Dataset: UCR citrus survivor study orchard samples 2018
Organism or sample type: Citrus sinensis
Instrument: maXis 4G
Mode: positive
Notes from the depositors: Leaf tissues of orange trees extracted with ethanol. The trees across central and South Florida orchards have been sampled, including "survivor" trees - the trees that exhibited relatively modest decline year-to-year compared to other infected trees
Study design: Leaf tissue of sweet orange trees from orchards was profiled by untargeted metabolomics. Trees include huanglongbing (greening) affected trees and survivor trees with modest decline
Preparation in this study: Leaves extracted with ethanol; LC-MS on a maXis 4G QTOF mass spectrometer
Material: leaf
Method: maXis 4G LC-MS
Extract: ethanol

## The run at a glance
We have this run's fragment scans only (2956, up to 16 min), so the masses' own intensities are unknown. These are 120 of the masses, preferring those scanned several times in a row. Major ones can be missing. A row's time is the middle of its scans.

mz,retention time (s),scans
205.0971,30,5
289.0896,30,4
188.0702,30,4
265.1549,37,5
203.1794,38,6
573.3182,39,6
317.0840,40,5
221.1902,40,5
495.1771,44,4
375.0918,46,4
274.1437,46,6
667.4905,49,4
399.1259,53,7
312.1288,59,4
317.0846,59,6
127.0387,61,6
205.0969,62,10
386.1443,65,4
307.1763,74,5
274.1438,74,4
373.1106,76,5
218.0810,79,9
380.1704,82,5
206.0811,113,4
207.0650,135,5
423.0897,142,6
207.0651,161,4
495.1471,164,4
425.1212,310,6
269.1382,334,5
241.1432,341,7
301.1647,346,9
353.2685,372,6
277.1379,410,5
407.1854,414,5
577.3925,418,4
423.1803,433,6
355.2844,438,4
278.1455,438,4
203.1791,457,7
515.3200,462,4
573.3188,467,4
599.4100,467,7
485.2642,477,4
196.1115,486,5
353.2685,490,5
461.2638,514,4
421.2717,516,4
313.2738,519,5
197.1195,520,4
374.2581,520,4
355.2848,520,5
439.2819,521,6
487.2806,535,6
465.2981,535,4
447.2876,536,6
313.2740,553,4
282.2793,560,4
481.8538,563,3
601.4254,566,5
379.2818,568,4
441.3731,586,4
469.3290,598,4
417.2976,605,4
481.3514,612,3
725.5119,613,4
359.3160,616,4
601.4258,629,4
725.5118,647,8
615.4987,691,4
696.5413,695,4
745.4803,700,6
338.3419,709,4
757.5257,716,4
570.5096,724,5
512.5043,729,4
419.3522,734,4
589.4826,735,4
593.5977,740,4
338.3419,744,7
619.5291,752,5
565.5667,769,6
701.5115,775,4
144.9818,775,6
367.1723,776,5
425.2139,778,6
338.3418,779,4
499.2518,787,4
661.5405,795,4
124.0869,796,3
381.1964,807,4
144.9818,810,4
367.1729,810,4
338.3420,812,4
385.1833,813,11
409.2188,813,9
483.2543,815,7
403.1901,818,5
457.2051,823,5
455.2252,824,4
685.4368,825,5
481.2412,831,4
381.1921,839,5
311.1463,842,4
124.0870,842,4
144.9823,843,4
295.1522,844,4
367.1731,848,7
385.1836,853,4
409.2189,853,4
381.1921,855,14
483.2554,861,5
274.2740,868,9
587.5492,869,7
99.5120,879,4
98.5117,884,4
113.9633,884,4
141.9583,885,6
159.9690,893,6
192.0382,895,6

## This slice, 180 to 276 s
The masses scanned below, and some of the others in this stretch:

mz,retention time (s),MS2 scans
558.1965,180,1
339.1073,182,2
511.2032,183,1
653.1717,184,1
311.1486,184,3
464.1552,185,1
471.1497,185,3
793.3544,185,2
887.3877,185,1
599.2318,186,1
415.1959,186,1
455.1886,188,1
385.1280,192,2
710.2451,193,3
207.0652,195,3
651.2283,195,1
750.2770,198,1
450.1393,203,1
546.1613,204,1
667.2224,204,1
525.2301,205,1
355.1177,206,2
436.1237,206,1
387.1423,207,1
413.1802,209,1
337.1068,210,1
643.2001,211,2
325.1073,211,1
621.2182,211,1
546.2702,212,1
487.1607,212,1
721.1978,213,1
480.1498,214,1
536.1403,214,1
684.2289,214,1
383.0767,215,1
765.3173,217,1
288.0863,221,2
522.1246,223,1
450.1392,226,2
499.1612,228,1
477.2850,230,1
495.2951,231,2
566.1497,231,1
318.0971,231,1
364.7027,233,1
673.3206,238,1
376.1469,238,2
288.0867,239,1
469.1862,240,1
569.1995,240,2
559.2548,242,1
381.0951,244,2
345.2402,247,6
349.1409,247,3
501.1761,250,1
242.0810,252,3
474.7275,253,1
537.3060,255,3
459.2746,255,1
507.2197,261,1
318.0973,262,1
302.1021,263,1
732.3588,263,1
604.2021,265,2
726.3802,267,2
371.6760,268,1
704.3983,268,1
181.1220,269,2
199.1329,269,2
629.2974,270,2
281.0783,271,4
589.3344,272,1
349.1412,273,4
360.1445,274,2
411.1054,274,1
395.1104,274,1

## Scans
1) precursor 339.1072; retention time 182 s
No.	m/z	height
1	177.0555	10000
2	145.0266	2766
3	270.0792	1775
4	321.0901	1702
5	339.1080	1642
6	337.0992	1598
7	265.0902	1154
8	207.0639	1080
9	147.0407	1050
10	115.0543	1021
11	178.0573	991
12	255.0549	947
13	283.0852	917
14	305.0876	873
Tentative composition C16H19O8+.

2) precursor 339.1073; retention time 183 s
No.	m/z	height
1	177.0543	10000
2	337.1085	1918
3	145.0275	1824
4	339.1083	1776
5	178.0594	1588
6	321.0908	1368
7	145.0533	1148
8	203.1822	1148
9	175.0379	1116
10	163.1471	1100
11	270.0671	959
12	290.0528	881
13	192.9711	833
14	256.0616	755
Likely formula C16H18O8 ([M+H]+, ion C16H19O8+). Estimated probability 0.78.
Peak formulas, by exact mass:
339.1083: C16H19O8+ precursor
177.0543: C10H9O3+ (C6H10O5 lost)
175.0379: C10H7O3+ (C6H12O5 lost)
145.0275: C9H5O2+ (C7H14O6 lost)

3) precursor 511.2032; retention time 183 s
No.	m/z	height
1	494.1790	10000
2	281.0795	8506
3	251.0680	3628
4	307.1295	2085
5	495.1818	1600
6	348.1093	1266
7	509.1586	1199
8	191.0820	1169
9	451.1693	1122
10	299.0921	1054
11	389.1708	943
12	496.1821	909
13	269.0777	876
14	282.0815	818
Formula candidates: C23H35N4O5S2+, score 0.25. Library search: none.

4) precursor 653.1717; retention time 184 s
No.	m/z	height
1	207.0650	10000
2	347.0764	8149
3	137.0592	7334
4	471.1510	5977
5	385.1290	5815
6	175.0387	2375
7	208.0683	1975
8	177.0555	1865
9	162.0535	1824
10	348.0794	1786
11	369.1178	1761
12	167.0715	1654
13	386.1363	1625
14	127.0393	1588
Small ions: 127.0393 C6H7O3+. Formula: undetermined. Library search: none.

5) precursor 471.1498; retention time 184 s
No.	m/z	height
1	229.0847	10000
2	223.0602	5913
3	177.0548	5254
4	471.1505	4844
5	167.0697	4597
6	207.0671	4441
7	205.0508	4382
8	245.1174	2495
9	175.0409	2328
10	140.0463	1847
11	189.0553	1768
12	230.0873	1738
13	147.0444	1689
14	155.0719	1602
Likely formula C21H26O12 ([M+H]+, ion C21H27O12+). Estimated probability 0.76.
Peak formulas, by exact mass:
471.1505: C21H27O12+ precursor
245.1174: C15H17O3+
229.0847: C14H13O3+
223.0602: C11H11O5+
177.0548: C10H9O3+
167.0697: C9H11O3+
147.0444: C9H7O2+
140.0463: C7H8O3+•
Chance of each structure for C21H26O12 [M+H]+:
COc1cc(C=CC(=O)OCC2OC(OC3COC(=O)C3)C(O)C(O)C2O)cc(OC)c1O (in silico), p=0.13
none of these, p=0.87

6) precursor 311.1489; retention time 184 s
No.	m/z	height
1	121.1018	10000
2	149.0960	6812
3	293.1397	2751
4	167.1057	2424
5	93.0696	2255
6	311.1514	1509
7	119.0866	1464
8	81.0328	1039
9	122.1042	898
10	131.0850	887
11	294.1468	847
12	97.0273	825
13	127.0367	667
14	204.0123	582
The ion is C16H23O6+. A better scan would help confirm this. Estimated probability 0.97.
Peak formulas, by exact mass:
311.1514: C16H23O6+ precursor
167.1057: C10H15O2+ (C6H8O4 lost)
149.0960: C10H13O+ (C6H10O5 lost)
131.0850: C10H11+ (C6H12O6 lost)
121.1018: C9H13+ (C7H10O6 lost)
97.0273: C5H5O2+
93.0696: C7H9+
81.0328: C5H5O+

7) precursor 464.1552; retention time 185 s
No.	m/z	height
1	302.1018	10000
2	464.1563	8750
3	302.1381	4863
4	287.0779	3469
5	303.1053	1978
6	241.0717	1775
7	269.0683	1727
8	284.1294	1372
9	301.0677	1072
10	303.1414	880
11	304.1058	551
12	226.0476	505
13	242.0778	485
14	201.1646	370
Likely formula C22H25NO10 ([M+H]+, ion C22H26NO10+). Estimated probability 0.93.
Peak formulas, by exact mass:
464.1563: C22H26NO10+ precursor
302.1381: C17H20NO4+ (C5H6O6 lost)
302.1018: C16H16NO5+ (C6H10O5 lost)
287.0779: C15H13NO5+•
269.0683: C15H11NO4+•
241.0717: C14H11NO3+•

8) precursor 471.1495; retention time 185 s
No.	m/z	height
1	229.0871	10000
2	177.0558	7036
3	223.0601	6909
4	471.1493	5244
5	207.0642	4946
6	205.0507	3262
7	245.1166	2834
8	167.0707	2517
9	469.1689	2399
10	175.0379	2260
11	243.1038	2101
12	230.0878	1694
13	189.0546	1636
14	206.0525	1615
Tentative composition C21H27O12+. A better scan would help confirm this.

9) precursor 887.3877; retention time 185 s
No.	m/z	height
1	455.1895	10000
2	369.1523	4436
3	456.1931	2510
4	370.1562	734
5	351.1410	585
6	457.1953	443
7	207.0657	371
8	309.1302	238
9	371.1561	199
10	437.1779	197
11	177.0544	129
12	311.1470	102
Tentative composition C40H64NaO20+. Estimated probability 0.57.
Peak formulas, by exact mass:
351.1410: C16H24NaO7+

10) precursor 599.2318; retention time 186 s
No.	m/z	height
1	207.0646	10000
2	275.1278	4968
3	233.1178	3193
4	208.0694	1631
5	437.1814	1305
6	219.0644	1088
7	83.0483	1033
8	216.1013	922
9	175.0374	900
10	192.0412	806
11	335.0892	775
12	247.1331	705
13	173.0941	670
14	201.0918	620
The ion is C28H39O14+. Estimated probability 0.94.
Peak formulas, by exact mass:
437.1814: C22H29O9+ (C6H10O5 lost)
275.1278: C16H19O4+
247.1331: C15H19O3+
233.1178: C14H17O3+
219.0644: C12H11O4+
207.0646: C11H11O4+
83.0483: C5H7O+

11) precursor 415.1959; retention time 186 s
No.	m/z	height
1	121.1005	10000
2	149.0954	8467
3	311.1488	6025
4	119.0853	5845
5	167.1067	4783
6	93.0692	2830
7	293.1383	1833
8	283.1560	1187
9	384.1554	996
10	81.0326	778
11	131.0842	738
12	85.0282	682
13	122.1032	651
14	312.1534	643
The ion is C20H31O9+. Estimated probability 0.99.
Peak formulas, by exact mass:
311.1488: C16H23O6+ (C4H8O3 lost)
293.1383: C16H21O5+ (C4H10O4 lost)
167.1067: C10H15O2+
149.0954: C10H13O+
121.1005: C9H13+
119.0853: C9H11+
93.0692: C7H9+
85.0282: C4H5O2+
81.0326: C5H5O+

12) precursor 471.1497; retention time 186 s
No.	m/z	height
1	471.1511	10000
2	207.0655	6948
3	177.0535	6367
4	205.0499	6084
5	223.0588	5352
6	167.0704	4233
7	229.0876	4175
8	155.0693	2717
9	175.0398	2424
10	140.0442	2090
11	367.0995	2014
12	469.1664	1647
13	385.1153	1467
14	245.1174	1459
Likely formula C21H26O12 ([M+H]+, ion C21H27O12+). Estimated probability 0.78.
Peak formulas, by exact mass:
471.1511: C21H27O12+ precursor
245.1174: C15H17O3+
223.0588: C11H11O5+
207.0655: C11H11O4+
205.0499: C11H9O4+
177.0535: C10H9O3+
167.0704: C9H11O3+
155.0693: C8H11O3+
Chance of each structure for C21H26O12 [M+H]+:
COc1cc(C=CC(=O)OCC2OC(OC3COC(=O)C3)C(O)C(O)C2O)cc(OC)c1O (in silico), p=0.13
none of these, p=0.87

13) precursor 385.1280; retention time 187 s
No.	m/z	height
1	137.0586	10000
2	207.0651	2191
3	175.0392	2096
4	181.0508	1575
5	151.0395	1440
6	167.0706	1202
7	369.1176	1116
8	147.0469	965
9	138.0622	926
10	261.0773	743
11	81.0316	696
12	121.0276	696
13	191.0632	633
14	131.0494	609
The ion is C21H21O7+. Estimated probability 0.98.
Peak formulas, by exact mass:
207.0651: C11H11O4+ (C10H10O3 lost)
175.0392: C10H7O3+
167.0706: C9H11O3+
151.0395: C8H7O3+
137.0586: C8H9O2+
131.0494: C9H7O+
121.0276: C7H5O2+

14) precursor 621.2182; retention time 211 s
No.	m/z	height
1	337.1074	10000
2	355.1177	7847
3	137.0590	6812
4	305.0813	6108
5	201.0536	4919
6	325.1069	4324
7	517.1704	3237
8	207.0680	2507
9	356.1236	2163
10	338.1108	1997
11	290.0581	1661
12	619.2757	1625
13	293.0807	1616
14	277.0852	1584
[M+H]+ of C30H36O14; a weak lead is COc1cc(C2Oc3c(OC)cc(C=CC(=O)OCC4OC(OC(C)(C)C(=O)O)C(O)C(O)C4O)cc3C2CO)ccc1O or something close to it. Estimated probability 0.56.
Peak formulas, by exact mass:
517.1704: C26H29O11+ (C4H8O3 lost)
355.1177: C20H19O6+
337.1074: C20H17O5+
325.1069: C19H17O5+
305.0813: C19H13O4+
293.0807: C18H13O4+
290.0581: C18H10O4+•
277.0852: C18H13O3+
201.0536: C12H9O3+
137.0590: C8H9O2+

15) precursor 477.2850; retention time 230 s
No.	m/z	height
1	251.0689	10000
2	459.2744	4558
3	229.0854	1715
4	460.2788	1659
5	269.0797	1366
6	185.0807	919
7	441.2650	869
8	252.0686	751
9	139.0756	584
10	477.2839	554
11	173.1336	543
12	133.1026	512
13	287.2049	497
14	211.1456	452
Tentative composition C27H41O7+. Estimated probability 0.76.
Peak formulas, by exact mass:
477.2839: C27H41O7+ precursor
459.2744: C27H39O6+ (H2O lost)
441.2650: C27H37O5+ (2 H2O lost)
251.0689: C16H11O3+
229.0854: C14H13O3+
185.0807: C9H13O4+
139.0756: C8H11O2+

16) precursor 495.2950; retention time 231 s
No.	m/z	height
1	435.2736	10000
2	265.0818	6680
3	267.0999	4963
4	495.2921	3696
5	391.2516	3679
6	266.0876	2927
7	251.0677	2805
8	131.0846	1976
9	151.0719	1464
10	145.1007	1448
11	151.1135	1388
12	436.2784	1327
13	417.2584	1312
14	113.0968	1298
Tentative composition C27H43O8+. This ion alone may not settle the call.

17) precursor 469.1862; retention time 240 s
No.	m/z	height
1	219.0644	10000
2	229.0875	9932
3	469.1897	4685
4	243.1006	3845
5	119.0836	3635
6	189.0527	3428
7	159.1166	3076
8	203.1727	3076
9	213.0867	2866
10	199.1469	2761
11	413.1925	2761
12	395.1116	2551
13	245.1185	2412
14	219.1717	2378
Small ions: 159.1166 C12H15+. Formula: undetermined. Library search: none.

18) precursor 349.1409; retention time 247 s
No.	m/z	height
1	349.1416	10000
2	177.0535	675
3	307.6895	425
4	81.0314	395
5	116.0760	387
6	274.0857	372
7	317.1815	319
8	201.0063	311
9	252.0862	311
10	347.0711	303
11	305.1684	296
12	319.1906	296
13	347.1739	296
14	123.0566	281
The ion is C20H22NaO4+. This ion alone may not settle the call.

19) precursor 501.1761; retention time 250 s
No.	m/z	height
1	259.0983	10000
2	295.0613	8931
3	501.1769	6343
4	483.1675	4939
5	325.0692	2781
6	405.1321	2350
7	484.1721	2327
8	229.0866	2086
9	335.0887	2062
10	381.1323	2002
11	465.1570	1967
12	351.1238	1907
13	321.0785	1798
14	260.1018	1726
Tentative composition C26H29O10+. A better scan would help confirm this.

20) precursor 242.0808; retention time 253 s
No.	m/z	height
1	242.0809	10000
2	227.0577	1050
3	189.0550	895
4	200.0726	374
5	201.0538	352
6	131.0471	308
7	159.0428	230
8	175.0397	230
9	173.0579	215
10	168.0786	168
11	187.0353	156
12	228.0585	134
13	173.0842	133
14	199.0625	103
The ion is C14H12NO3+. A better scan would help confirm this. Estimated probability 0.97.
Peak formulas, by exact mass:
242.0809: C14H12NO3+ precursor
227.0577: C13H9NO3+•
201.0538: C12H9O3+ (C2H3N lost)
189.0550: C11H9O3+ (C3H3N lost)
173.0842: C11H11NO+•
159.0428: C10H7O2+ (C4H5NO lost)

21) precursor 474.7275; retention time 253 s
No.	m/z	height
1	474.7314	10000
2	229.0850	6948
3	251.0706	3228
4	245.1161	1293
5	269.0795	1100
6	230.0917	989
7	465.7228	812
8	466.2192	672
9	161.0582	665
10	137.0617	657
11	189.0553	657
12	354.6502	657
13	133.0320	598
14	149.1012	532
Formula: undetermined. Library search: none.

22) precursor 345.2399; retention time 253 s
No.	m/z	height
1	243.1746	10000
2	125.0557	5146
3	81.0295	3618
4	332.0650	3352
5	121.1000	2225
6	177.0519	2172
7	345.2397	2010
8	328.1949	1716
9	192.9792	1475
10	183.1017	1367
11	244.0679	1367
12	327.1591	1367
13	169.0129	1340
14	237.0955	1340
Tentative composition C20H34NaO3+. Some main peaks are unassigned, so the spectrum may be mixed.

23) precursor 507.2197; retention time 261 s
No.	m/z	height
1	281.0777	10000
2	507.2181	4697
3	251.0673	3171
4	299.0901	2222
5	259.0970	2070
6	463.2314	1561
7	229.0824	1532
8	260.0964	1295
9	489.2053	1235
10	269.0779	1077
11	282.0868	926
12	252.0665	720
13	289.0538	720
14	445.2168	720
Formula: undetermined. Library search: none.

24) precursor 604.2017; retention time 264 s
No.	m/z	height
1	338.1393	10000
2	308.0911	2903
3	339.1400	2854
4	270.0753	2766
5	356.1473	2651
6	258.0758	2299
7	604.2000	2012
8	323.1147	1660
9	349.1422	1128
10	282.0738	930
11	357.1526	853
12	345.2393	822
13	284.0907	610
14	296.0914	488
Likely formula C29H33NO13 ([M+H]+, ion C29H34NO13+). Estimated probability 0.84.
Peak formulas, by exact mass:
604.2000: C29H34NO13+ precursor
356.1473: C20H22NO5+
349.1422: C22H21O4+
338.1393: C20H20NO4+
323.1147: C19H17NO4+•
308.0911: C18H14NO4+
296.0914: C17H14NO4+
284.0907: C16H14NO4+
270.0753: C15H12NO4+
258.0758: C14H12NO4+

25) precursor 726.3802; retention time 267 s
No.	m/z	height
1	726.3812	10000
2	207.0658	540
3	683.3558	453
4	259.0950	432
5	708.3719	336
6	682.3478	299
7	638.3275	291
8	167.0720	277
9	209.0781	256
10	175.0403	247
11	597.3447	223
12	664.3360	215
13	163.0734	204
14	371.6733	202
Likely formula C34H53N7O9 ([M+Na]+, ion C34H53N7NaO9+). A better scan would help confirm this. Estimated probability 0.72.
Peak formulas, by exact mass:
726.3812: C34H53N7NaO9+ precursor
167.0720: C12H9N+•
163.0734: C8H12NaO2+

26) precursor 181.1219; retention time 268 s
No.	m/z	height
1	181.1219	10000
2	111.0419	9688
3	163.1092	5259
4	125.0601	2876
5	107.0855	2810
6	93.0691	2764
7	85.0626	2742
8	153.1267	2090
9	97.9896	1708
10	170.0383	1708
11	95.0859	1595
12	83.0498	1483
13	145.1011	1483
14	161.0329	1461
The ion is C11H17O2+.

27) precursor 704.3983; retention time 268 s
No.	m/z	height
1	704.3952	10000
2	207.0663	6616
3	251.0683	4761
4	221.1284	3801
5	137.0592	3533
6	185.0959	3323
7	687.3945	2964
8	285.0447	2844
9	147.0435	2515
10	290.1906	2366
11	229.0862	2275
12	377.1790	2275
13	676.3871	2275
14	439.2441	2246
Appears at about the same time as scan 25, and the two masses fit one molecule, C34H53N7O9, as [M+Na]+ there and [M+H]+ here. The ion is then C34H54N7O9+.
Peak formulas, by exact mass:
704.3952: C34H54N7O9+ precursor
687.3945: C34H53N7O8+•
290.1906: C21H24N+
229.0862: C14H13O3+
221.1284: C12H17N2O2+
207.0663: C12H7N4+
185.0959: C13H13O+
147.0435: C9H7O2+
137.0592: C8H9O2+

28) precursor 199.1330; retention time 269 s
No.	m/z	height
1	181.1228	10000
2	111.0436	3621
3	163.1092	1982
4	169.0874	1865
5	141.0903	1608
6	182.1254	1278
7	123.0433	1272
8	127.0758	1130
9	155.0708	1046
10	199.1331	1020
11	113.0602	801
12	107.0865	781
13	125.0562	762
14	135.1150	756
Likely formula C11H18O3 ([M+H]+, ion C11H19O3+). A better scan would help confirm this. Estimated probability 0.89.
Peak formulas, by exact mass:
199.1331: C11H19O3+ precursor
181.1228: C11H17O2+ (H2O lost)
155.0708: C8H11O3+ (C3H8 lost)
141.0903: C8H13O2+ (C3H6O lost)
127.0758: C7H11O2+ (C4H8O lost)
113.0602: C6H9O2+ (C5H10O lost)
111.0436: C6H7O2+ (C5H12O lost)

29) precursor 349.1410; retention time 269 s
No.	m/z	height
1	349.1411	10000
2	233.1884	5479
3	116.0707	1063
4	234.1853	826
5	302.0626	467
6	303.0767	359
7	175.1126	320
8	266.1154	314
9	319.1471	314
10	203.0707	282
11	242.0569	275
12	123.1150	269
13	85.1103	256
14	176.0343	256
The ion is C20H22NaO4+. This ion alone may not settle the call.

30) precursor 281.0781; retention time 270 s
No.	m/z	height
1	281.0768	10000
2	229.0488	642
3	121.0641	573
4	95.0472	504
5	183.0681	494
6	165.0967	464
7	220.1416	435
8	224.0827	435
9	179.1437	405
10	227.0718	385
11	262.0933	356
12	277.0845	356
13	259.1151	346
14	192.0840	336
Tentative composition C15H14NaO4+.

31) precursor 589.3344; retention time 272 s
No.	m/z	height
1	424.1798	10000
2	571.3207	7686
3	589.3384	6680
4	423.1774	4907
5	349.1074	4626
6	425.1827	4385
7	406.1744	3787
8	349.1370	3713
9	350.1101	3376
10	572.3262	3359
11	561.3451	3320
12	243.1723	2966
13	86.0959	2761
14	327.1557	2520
Small ions: 86.0959 C5H12N+. Often a marker: 86.0959 (leucine or isoleucine immonium); isomers are possible. Formula: undetermined. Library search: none.

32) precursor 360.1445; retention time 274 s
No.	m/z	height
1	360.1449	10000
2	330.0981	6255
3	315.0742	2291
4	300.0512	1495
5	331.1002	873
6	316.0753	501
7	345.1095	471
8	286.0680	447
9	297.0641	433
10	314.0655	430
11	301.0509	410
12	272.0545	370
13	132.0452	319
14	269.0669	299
Likely formula C19H21NO6 ([M+H]+, ion C19H22NO6+). A better scan would help confirm this. Estimated probability 0.81.
Peak formulas, by exact mass:
360.1449: C19H22NO6+ precursor
330.0981: C17H16NO6+ (C2H6 lost)
272.0545: C14H10NO5+ (C5H12O lost)

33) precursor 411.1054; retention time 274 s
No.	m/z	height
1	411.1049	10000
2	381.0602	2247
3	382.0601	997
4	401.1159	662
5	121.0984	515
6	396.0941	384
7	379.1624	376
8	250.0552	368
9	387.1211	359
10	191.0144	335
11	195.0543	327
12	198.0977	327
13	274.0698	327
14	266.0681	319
The ion is C20H20NaO8+. A better scan would help confirm this.

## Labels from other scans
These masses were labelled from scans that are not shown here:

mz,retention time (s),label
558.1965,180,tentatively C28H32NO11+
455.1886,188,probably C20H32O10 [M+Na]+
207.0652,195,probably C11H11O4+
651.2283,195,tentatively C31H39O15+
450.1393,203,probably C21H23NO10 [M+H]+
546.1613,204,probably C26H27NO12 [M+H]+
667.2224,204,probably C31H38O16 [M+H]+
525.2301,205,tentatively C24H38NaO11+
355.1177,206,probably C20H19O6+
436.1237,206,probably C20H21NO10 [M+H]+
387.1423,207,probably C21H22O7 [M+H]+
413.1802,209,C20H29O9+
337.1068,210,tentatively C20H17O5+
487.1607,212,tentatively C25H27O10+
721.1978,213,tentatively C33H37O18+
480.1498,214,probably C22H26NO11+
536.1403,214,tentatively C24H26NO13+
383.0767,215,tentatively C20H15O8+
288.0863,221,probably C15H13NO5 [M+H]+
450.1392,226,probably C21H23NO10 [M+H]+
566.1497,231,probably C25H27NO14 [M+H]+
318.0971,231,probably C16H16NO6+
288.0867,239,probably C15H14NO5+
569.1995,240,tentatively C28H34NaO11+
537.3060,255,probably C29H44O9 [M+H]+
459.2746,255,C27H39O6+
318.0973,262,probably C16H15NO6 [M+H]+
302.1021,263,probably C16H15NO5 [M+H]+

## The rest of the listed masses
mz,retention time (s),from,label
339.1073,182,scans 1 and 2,probably C16H18O8 [M+H]+
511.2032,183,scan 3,unassigned
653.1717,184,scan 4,unassigned
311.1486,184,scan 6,probably C16H23O6+
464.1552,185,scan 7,probably C22H25NO10 [M+H]+
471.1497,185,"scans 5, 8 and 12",probably C21H26O12 [M+H]+
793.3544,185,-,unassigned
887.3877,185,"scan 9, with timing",probably [2M+Na]+ of the molecule that gives 455.1886 (C20H32O10)
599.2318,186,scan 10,C28H39O14+
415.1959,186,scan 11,C20H31O9+
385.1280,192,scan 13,C21H21O7+
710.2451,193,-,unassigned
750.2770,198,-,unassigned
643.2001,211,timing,probably [M+Na]+ of the molecule that gives 621.2182 (C30H36O14)
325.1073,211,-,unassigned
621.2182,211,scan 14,"tentatively COc1cc(C2Oc3c(OC)cc(C=CC(=O)OCC4OC(OC(C)(C)C(=O)O)C(O)C(O)C4O)cc3C2CO)ccc1O or an isomer, C30H36O14 [M+H]+"
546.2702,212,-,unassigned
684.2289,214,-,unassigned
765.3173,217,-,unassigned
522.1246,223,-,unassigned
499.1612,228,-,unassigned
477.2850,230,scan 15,tentatively C27H41O7+
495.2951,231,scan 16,tentatively C27H43O8+
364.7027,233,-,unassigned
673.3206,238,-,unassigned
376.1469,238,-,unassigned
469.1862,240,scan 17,unassigned
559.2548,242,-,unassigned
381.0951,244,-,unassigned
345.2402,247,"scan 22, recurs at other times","tentatively C20H34NaO3+ (the spectrum may be mixed) (perhaps background, or a peak's tail)"
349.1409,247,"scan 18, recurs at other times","probably C20H22NaO4+ (perhaps background, or a peak's tail)"
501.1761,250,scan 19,tentatively C26H29O10+
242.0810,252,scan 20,probably C14H12NO3+
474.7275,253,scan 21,unassigned
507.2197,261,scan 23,unassigned
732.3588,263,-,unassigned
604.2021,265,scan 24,probably C29H33NO13 [M+H]+
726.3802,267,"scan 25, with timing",probably [M+Na]+ of the molecule that gives 704.3983 (C34H53N7O9)
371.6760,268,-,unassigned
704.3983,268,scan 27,probably C34H53N7O9 [M+H]+
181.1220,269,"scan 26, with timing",probably [M+H-H2O]+ of the molecule that gives 199.1329 (C11H18O3)
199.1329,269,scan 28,probably C11H18O3 [M+H]+
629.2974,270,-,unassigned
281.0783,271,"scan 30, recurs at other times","tentatively C15H14NaO4+ (perhaps background, or a peak's tail)"
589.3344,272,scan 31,unassigned
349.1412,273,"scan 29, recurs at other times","probably C20H22NaO4+ (perhaps background, or a peak's tail)"
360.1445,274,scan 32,probably C19H21NO6 [M+H]+
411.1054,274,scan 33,probably C20H20NaO8+
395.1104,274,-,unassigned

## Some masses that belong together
- At 188 s, 2 masses probably come from one molecule, C20H32O10: 455.1886 [M+Na]+ and 887.3877 [2M+Na]+.
- At 211 s, 2 masses probably come from one molecule, tentatively COc1cc(C2Oc3c(OC)cc(C=CC(=O)OCC4OC(OC(C)(C)C(=O)O)C(O)C(O)C4O)cc3C2CO)ccc1O or an isomer (C30H36O14): 621.2182 [M+H]+ and 643.2001 [M+Na]+.
- At 268 s, 2 masses probably come from one molecule, C34H53N7O9: 704.3983 [M+H]+ and 726.3802 [M+Na]+.
- At 269 s, 2 masses probably come from one molecule, C11H18O3: 199.1329 [M+H]+ and 181.1220 [M+H-H2O]+.